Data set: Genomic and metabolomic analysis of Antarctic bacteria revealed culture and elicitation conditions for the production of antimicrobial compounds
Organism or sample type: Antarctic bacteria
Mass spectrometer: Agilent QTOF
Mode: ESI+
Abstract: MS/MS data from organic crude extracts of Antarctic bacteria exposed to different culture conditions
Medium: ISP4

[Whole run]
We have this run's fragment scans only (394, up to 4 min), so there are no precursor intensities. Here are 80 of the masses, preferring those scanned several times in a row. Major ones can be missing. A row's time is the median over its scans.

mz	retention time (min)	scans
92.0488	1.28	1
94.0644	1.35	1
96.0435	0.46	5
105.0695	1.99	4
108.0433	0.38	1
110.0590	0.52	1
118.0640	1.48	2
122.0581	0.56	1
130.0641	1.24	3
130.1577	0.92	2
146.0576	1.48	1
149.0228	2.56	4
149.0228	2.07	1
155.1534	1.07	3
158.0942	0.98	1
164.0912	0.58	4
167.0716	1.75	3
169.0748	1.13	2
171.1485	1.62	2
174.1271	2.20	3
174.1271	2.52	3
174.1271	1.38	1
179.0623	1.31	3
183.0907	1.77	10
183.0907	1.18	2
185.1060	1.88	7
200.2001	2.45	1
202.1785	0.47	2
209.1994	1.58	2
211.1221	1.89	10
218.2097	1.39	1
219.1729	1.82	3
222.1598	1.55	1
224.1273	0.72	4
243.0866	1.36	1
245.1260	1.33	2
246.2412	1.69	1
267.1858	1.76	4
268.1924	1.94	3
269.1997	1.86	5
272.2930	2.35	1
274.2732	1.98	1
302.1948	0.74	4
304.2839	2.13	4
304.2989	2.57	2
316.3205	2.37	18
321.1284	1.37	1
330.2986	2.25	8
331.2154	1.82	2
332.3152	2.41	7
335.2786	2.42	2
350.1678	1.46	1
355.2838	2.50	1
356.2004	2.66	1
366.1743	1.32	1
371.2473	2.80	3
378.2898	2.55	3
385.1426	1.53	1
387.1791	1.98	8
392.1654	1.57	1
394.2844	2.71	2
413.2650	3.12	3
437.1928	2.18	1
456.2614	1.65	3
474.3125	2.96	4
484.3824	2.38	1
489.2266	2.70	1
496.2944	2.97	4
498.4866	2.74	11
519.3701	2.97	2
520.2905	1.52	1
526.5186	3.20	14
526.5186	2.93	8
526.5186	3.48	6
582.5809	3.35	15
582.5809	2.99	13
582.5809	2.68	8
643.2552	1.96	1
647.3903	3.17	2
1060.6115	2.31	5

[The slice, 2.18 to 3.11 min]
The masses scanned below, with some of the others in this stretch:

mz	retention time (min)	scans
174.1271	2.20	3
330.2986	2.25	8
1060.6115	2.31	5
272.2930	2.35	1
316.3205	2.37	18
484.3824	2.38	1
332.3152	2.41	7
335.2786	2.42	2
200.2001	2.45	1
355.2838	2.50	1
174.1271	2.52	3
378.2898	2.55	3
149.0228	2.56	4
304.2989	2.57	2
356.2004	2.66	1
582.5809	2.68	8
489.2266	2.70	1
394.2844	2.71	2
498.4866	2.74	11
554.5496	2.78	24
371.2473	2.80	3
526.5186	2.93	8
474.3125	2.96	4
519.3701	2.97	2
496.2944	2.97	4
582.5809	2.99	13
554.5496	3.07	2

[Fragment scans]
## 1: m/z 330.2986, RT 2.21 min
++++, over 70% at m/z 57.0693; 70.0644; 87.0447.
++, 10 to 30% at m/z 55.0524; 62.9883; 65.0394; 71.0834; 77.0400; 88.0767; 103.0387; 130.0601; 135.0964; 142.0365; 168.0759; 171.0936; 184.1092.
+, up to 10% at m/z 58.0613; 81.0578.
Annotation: Composition C19H40NO3+; not identified further. (p = 1.00).
Peak assignments:
  103.0387 = C4H7O3+
  88.0767 = C4H10NO+
  87.0447 = C4H7O2+
  70.0644 = C4H8N+
  65.0394 = C5H5+
  57.0693 = C4H9+
  55.0524 = C4H7+

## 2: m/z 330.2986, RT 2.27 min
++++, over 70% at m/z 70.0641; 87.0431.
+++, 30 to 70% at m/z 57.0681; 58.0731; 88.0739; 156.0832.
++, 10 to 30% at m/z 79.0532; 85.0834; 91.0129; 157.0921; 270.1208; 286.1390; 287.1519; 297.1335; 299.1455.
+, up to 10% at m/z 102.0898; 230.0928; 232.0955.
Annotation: Composition C19H40NO3+; not identified further. (p = 0.93).
Peak assignments:
  102.0898 = C5H12NO+
  88.0739 = C4H10NO+
  87.0431 = C4H7O2+
  79.0532 = C6H7+
  70.0641 = C4H8N+
  57.0681 = C4H9+

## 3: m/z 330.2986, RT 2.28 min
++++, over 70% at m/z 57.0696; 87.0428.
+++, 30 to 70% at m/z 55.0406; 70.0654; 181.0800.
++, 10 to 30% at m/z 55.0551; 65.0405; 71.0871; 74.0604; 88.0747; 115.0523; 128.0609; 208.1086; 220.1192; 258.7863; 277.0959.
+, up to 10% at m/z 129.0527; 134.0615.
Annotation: Composition C19H40NO3+; not identified further. (p = 1.00).
Peak assignments:
  129.0527 = C6H9O3+
  88.0747 = C4H10NO+
  87.0428 = C4H7O2+
  74.0604 = C3H8NO+
  70.0654 = C4H8N+
  57.0696 = C4H9+
  55.0551 = C4H7+

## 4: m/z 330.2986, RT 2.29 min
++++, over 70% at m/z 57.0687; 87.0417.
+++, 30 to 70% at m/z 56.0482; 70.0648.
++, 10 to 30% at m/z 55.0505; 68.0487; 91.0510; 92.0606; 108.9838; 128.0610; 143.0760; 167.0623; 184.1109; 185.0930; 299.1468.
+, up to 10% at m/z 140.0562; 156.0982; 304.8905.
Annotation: Ion formula probably C19H40NO3+. Much of the strong signal is not assigned to this ion.

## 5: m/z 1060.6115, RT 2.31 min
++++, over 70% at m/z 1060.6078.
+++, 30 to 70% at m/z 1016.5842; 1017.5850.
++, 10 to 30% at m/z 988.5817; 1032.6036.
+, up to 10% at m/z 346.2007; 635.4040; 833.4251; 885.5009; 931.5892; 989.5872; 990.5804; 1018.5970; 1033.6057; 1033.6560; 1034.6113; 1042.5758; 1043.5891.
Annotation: Neutral losses: NH3 to 1043.5891, C2H2O to 1018.5970.

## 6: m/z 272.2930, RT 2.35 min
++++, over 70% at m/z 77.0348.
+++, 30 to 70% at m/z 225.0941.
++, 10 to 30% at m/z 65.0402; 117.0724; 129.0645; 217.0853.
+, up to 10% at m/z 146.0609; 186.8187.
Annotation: Ion formula probably C17H38NO+. A better scan would help confirm this. Much of the strong signal is not assigned to this ion.

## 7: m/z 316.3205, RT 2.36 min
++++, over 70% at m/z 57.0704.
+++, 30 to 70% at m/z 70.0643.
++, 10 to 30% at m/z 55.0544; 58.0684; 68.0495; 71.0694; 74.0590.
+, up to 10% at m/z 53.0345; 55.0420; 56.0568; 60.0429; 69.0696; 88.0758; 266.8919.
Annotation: [M+H]+ of C19H41NO2; a weak lead is 2-[2-hydroxyethyl(pentadecyl)amino]ethanol, CCCCCCCCCCCCCCCN(CCO)CCO or something close to it. (p = 0.55).
Peak assignments:
  88.0758 = C4H10NO+
  74.0590 = C3H8NO+
  70.0643 = C4H8N+
  69.0696 = C5H9+
  68.0495 = C4H6N+
  57.0704 = C4H9+
  55.0544 = C4H7+

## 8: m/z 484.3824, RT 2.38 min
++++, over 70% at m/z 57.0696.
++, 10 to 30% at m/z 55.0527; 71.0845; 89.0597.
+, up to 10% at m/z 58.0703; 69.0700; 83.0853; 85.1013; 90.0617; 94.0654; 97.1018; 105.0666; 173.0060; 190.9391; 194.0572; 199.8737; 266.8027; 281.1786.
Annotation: C24H54NO8+; most likely C24H50O8 as [M+NH4]+. No structure assigned. (p = 0.88).
Candidates for C24H50O8 [M+NH4]+, with the chance of each:
  CCCCCCCCCCOCCOCCOCCOCCOCCOCCOCCO: 0.50
  CC(C)CCCCCCCOCCOCCOCCOCCOCCOCCOCCO: 0.05
  CCCCCCCCOCCOCCOCCOCCOCCOCCOCCOCC: 0.04
  other: 0.41
Peak assignments:
  97.1018 = C7H13+
  89.0597 = C4H9O2+
  85.1013 = C6H13+
  71.0845 = C5H11+
  57.0696 = C4H9+
  55.0527 = C4H7+

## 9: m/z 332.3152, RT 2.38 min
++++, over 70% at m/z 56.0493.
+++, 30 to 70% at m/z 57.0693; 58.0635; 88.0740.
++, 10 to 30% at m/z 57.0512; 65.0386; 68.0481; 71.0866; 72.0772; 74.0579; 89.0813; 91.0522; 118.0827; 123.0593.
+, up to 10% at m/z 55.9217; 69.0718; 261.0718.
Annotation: Composition C19H42NO3+; not identified further. (p = 0.96).
Candidates for C19H41NO3 [M+H]+, with the chance of each:
  CCCCCCCCCCCCCCC[N+]([O-])(CCO)CCO (in silico): 0.13
  2-[3-dodecoxypropyl(2-hydroxyethyl)amino]ethanol, CCCCCCCCCCCCOCCCN(CCO)CCO: 0.04
  CCCCCCCCCCCCCCOCN(CCO)CCO (in silico): 0.03
  other: 0.80
Peak assignments:
  88.0740 = C4H10NO+
  71.0866 = C5H11+
  68.0481 = C4H6N+
  65.0386 = C5H5+
  58.0635 = C3H8N+
  57.0693 = C4H9+
  56.0493 = C3H6N+

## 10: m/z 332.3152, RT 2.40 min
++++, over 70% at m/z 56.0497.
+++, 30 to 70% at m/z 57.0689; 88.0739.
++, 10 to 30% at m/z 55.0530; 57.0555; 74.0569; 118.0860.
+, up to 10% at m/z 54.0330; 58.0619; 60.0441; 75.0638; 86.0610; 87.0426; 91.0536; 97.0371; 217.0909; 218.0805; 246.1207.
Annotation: Composition C19H42NO3+; not identified further. (p = 0.96). Class: Organonitrogen compounds.
Candidates for C19H41NO3 [M+H]+, with the chance of each:
  CCCCCCCCCCCCCCC[N+]([O-])(CCO)CCO (in silico): 0.13
  2-[3-dodecoxypropyl(2-hydroxyethyl)amino]ethanol, CCCCCCCCCCCCOCCCN(CCO)CCO: 0.04
  CCCCCCCCCCCCCCOCN(CCO)CCO (in silico): 0.03
  other: 0.80
Peak assignments:
  118.0860 = C5H12NO2+
  91.0536 = C7H7+
  88.0739 = C4H10NO+
  86.0610 = C4H8NO+
  60.0441 = C2H6NO+
  57.0689 = C4H9+
  56.0497 = C3H6N+
  55.0530 = C4H7+
  54.0330 = C3H4N+

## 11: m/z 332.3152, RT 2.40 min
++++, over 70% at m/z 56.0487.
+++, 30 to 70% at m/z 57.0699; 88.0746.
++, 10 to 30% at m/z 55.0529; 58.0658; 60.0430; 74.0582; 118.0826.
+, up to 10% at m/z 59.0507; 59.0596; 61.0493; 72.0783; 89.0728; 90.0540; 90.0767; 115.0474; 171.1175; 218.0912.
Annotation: Composition C19H42NO3+; not identified further. (p = 0.96).
Candidates for C19H41NO3 [M+H]+, with the chance of each:
  CCCCCCCCCCCCCCC[N+]([O-])(CCO)CCO (in silico): 0.13
  2-[3-dodecoxypropyl(2-hydroxyethyl)amino]ethanol, CCCCCCCCCCCCOCCCN(CCO)CCO: 0.04
  CCCCCCCCCCCCCCOCN(CCO)CCO (in silico): 0.03
  other: 0.80
Peak assignments:
  90.0540 = C3H8NO2+
  88.0746 = C4H10NO+
  74.0582 = C3H8NO+
  60.0430 = C2H6NO+
  58.0658 = C3H8N+
  57.0699 = C4H9+
  56.0487 = C3H6N+
  55.0529 = C4H7+

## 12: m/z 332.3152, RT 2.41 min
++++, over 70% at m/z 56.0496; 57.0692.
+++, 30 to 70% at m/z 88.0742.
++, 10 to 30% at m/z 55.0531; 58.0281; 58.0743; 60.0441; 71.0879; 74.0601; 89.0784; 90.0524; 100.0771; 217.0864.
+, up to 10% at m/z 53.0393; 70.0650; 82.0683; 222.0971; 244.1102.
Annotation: Composition C19H42NO3+; not identified further. (p = 0.96). Class: Organonitrogen compounds.
Candidates for C19H41NO3 [M+H]+, with the chance of each:
  CCCCCCCCCCCCCCC[N+]([O-])(CCO)CCO (in silico): 0.13
  2-[3-dodecoxypropyl(2-hydroxyethyl)amino]ethanol, CCCCCCCCCCCCOCCCN(CCO)CCO: 0.04
  CCCCCCCCCCCCCCOCN(CCO)CCO (in silico): 0.03
  other: 0.80
Peak assignments:
  88.0742 = C4H10NO+
  74.0601 = C3H8NO+
  70.0650 = C4H8N+
  60.0441 = C2H6NO+
  58.0281 = C2H4NO+
  57.0692 = C4H9+
  56.0496 = C3H6N+
  55.0531 = C4H7+
  53.0393 = C4H5+

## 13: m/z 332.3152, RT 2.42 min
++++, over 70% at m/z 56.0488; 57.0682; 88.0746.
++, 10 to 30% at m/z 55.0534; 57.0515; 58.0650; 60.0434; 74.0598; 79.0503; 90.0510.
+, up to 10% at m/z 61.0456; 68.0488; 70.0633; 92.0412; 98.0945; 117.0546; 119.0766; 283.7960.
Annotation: Composition C19H42NO3+; not identified further. (p = 0.96).
Candidates for C19H41NO3 [M+H]+, with the chance of each:
  CCCCCCCCCCCCCCC[N+]([O-])(CCO)CCO (in silico): 0.13
  2-[3-dodecoxypropyl(2-hydroxyethyl)amino]ethanol, CCCCCCCCCCCCOCCCN(CCO)CCO: 0.04
  CCCCCCCCCCCCCCOCN(CCO)CCO (in silico): 0.03
  other: 0.80
Peak assignments:
  98.0945 = C6H12N+
  88.0746 = C4H10NO+
  74.0598 = C3H8NO+
  70.0633 = C4H8N+
  68.0488 = C4H6N+
  60.0434 = C2H6NO+
  58.0650 = C3H8N+
  57.0682 = C4H9+
  56.0488 = C3H6N+
  55.0534 = C4H7+

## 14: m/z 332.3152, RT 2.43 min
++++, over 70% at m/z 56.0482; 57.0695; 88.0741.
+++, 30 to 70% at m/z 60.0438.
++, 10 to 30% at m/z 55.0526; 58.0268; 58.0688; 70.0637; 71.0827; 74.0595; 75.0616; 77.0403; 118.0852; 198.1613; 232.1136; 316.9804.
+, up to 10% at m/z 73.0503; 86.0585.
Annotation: Composition C19H42NO3+; not identified further. (p = 0.96). Class: Organonitrogen compounds.
Candidates for C19H41NO3 [M+H]+, with the chance of each:
  CCCCCCCCCCCCCCC[N+]([O-])(CCO)CCO (in silico): 0.13
  2-[3-dodecoxypropyl(2-hydroxyethyl)amino]ethanol, CCCCCCCCCCCCOCCCN(CCO)CCO: 0.04
  CCCCCCCCCCCCCCOCN(CCO)CCO (in silico): 0.03
  other: 0.80
Peak assignments:
  118.0852 = C5H12NO2+
  88.0741 = C4H10NO+
  86.0585 = C4H8NO+
  74.0595 = C3H8NO+
  70.0637 = C4H8N+
  60.0438 = C2H6NO+
  57.0695 = C4H9+
  56.0482 = C3H6N+
  55.0526 = C4H7+

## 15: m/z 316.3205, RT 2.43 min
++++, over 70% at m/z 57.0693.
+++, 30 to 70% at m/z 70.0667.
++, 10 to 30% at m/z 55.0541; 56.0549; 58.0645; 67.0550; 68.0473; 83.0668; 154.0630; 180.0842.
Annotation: Composition C19H42NO2+; not identified further. (p = 0.96).
Candidates for C19H41NO2 [M+H]+, with the chance of each:
  2-[2-hydroxyethyl(pentadecyl)amino]ethanol, CCCCCCCCCCCCCCCN(CCO)CCO: 0.26
  other: 0.74
Peak assignments:
  67.0550 = C5H7+
  58.0645 = C3H8N+
  57.0693 = C4H9+
  55.0541 = C4H7+

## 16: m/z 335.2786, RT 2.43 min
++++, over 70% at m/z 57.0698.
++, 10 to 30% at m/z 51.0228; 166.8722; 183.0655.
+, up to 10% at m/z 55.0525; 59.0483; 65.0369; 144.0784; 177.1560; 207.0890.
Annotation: C18H39O5+; most likely C18H38O5 as [M+H]+. No structure assigned. A better scan would help confirm this. (p = 0.92).
Candidates for C18H38O5 [M+H]+, with the chance of each:
  2-[2-[2-(2-decoxyethoxy)ethoxy]ethoxy]ethanol, CCCCCCCCCCOCCOCCOCCOCCO: 0.42
  2-[2-[2-[2-(3-methylnonoxy)ethoxy]ethoxy]ethoxy]ethanol, CCCCCCC(C)CCOCCOCCOCCOCCO: 0.05
  other: 0.53
Peak assignments:
  57.0698 = C4H9+
  55.0525 = C4H7+
  51.0228 = C4H3+

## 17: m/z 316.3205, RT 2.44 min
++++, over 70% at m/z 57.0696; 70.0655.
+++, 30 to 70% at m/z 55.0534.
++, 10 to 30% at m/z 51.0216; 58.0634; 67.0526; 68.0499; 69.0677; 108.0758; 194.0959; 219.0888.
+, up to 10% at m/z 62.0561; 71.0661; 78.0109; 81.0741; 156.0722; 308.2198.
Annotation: Composition C19H42NO2+; not identified further. (p = 0.96).
Candidates for C19H41NO2 [M+H]+, with the chance of each:
  2-[2-hydroxyethyl(pentadecyl)amino]ethanol, CCCCCCCCCCCCCCCN(CCO)CCO: 0.26
  other: 0.74
Peak assignments:
  70.0655 = C4H8N+
  68.0499 = C4H6N+
  67.0526 = C5H7+
  58.0634 = C3H8N+
  57.0696 = C4H9+
  55.0534 = C4H7+
  51.0216 = C4H3+

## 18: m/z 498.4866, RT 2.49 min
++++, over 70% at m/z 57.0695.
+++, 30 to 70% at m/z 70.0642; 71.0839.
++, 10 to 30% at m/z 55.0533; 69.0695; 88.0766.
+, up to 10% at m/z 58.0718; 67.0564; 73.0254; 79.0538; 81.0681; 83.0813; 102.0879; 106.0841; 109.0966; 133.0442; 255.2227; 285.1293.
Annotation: Composition C31H64NO3+; not identified further. (p = 0.93).
Peak assignments:
  81.0681 = C6H9+
  79.0538 = C6H7+
  71.0839 = C5H11+
  69.0695 = C5H9+
  57.0695 = C4H9+
  55.0533 = C4H7+

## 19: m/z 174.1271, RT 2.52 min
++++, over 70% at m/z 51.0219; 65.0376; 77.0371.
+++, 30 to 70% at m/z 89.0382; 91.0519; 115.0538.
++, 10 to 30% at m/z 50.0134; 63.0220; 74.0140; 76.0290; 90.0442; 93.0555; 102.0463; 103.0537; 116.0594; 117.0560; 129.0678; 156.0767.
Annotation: Composition C12H16N+; not identified further. (p = 1.00).
Peak assignments:
  115.0538 = C9H7+ (C3H9N lost)
  103.0537 = C8H7+ (C4H9N lost)
  89.0382 = C7H5+ (C5H11N lost)
  77.0371 = C6H5+ (C6H11N lost)
  65.0376 = C5H5+ (C7H11N lost)
  63.0220 = C5H3+ (C7H13N lost)
  51.0219 = C4H3+ (C8H13N lost)

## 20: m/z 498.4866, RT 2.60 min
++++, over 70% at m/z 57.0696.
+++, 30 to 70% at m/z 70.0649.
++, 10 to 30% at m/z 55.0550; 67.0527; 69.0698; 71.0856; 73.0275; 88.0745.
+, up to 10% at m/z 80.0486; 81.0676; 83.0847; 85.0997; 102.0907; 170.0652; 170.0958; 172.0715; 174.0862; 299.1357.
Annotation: Composition C31H64NO3+; not identified further. (p = 0.93).
Peak assignments:
  85.0997 = C6H13+
  83.0847 = C6H11+
  73.0275 = C3H5O2+
  71.0856 = C5H11+
  69.0698 = C5H9+
  67.0527 = C5H7+
  57.0696 = C4H9+
  55.0550 = C4H7+

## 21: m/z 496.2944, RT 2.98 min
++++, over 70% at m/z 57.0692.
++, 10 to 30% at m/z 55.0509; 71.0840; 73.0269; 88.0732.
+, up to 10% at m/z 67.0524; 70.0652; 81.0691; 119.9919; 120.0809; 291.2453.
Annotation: Ion formula probably C28H44NNaO3P+. Another ion of the same compound would help confirm this. (p = 0.78).
Peak assignments:
  120.0809 = C8H10N+
  81.0691 = C6H9+
  71.0840 = C5H11+
  70.0652 = C4H8N+
  57.0692 = C4H9+

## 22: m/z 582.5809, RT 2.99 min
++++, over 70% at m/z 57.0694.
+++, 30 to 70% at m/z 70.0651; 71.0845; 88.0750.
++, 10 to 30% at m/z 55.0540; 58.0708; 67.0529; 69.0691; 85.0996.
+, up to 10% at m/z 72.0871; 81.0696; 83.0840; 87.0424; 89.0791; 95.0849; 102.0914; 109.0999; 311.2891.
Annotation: Tentative formulas, best first: C37H76NO3+, score 0.78. If right, neutral C37H75NO3, [M+H]+. If C37H76NO3+: assigned ions: 102.0914 C5H12NO+, 95.0849 C7H11+, 88.0750 C4H10NO+, 87.0424 C4H7O2+, 85.0996 C6H13+, 83.0840 C6H11+, 81.0696 C6H9+, 71.0845 C5H11+, 70.0651 C4H8N+, 69.0691 C5H9+, 67.0529 C5H7+, 57.0694 C4H9+, 55.0540 C4H7+.

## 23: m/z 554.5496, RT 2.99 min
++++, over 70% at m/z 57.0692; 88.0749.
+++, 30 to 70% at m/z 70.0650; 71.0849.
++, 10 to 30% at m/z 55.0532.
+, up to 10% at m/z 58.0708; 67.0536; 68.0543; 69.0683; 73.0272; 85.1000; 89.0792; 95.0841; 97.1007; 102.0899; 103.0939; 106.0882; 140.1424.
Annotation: Ion formula probably C35H72NO3+. (p = 0.88).
Peak assignments:
  95.0841 = C7H11+
  85.1000 = C6H13+
  73.0272 = C3H5O2+
  71.0849 = C5H11+
  69.0683 = C5H9+
  67.0536 = C5H7+
  57.0692 = C4H9+
  55.0532 = C4H7+

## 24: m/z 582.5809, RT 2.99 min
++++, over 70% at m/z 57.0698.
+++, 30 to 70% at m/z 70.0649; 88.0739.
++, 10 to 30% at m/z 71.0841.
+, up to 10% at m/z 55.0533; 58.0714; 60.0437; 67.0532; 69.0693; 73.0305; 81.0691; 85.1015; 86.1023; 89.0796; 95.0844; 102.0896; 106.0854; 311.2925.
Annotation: Tentative formulas, best first: C37H76NO3+, score 0.77. If right, neutral C37H75NO3, [M+H]+. If C37H76NO3+: fragments: 311.2925 C20H39O2+, 106.0854 C4H12NO2+, 102.0896 C5H12NO+, 95.0844 C7H11+, 88.0739 C4H10NO+, 85.1015 C6H13+, 81.0691 C6H9+, 71.0841 C5H11+, 70.0649 C4H8N+, 69.0693 C5H9+, 67.0532 C5H7+, 60.0437 C2H6NO+, 57.0698 C4H9+, 55.0533 C4H7+.

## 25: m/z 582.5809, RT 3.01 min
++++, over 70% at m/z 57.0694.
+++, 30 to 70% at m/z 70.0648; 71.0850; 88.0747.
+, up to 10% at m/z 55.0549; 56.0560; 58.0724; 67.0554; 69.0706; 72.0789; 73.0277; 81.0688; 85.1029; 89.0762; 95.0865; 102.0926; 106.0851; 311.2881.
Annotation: Tentative formulas, best first: C37H76NO3+, score 0.80. If right, neutral C37H75NO3, [M+H]+. If C37H76NO3+: assigned ions: 106.0851 C4H12NO2+, 95.0865 C7H11+, 88.0747 C4H10NO+, 81.0688 C6H9+, 73.0277 C3H5O2+, 72.0789 C4H10N+, 71.0850 C5H11+, 70.0648 C4H8N+, 69.0706 C5H9+, 67.0554 C5H7+, 57.0694 C4H9+, 55.0549 C4H7+.

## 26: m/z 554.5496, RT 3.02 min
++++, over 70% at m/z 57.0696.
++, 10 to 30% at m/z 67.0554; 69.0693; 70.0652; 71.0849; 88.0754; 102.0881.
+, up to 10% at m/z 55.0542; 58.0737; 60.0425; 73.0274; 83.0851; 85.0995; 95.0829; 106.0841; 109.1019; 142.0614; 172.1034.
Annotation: Ion formula probably C35H72NO3+. (p = 0.88).
Peak assignments:
  109.1019 = C8H13+
  85.0995 = C6H13+
  83.0851 = C6H11+
  73.0274 = C3H5O2+
  71.0849 = C5H11+
  69.0693 = C5H9+
  67.0554 = C5H7+
  57.0696 = C4H9+
  55.0542 = C4H7+

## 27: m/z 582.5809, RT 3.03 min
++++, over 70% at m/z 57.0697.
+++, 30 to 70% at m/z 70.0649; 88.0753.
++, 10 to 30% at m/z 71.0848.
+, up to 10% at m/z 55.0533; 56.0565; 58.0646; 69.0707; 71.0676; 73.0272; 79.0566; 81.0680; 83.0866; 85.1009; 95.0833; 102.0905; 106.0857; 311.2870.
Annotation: Tentative formulas, best first: C37H76NO3+, score 0.80. If right, neutral C37H75NO3, [M+H]+. If C37H76NO3+: assigned product ions: 106.0857 C4H12NO2+, 102.0905 C5H12NO+, 88.0753 C4H10NO+, 85.1009 C6H13+, 73.0272 C3H5O2+, 71.0848 C5H11+, 70.0649 C4H8N+, 69.0707 C5H9+, 57.0697 C4H9+, 55.0533 C4H7+.

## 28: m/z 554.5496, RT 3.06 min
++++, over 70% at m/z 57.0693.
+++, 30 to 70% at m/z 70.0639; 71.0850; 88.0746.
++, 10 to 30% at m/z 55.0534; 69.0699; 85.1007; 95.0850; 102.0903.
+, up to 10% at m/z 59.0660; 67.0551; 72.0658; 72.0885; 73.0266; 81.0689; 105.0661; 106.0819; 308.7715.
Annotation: Ion formula probably C35H72NO3+. (p = 0.88).
Peak assignments:
  95.0850 = C7H11+
  85.1007 = C6H13+
  81.0689 = C6H9+
  73.0266 = C3H5O2+
  71.0850 = C5H11+
  69.0699 = C5H9+
  67.0551 = C5H7+
  57.0693 = C4H9+
  55.0534 = C4H7+

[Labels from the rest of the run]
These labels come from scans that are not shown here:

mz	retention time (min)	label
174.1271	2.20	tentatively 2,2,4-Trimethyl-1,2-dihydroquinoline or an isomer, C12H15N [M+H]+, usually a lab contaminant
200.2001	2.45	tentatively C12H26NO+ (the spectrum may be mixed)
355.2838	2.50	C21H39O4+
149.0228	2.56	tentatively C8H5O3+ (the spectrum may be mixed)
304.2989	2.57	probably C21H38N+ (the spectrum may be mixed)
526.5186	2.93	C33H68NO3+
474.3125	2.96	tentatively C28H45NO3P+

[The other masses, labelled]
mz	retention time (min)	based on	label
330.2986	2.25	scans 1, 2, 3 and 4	C19H40NO3+
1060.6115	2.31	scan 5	unknown
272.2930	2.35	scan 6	tentatively C17H38NO+ (the spectrum may be mixed)
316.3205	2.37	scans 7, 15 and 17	tentatively 2-[2-hydroxyethyl(pentadecyl)amino]ethanol or an isomer, C19H41NO2 [M+H]+, usually a lab contaminant
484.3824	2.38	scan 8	probably C24H50O8 [M+NH4]+
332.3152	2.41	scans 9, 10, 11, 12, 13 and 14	C19H42NO3+
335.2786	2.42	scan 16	probably C18H38O5 [M+H]+
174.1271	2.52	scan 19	C12H16N+
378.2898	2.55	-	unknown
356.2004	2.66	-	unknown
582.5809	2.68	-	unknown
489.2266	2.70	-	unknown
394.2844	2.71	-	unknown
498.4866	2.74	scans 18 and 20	C31H64NO3+
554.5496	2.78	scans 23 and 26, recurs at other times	tentatively C35H72NO3+ (perhaps background, or a peak's tail)
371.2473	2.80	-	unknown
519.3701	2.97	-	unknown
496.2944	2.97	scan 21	tentatively C28H44NNaO3P+
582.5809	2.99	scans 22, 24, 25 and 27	unknown
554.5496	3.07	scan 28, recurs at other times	tentatively C35H72NO3+ (perhaps background, or a peak's tail)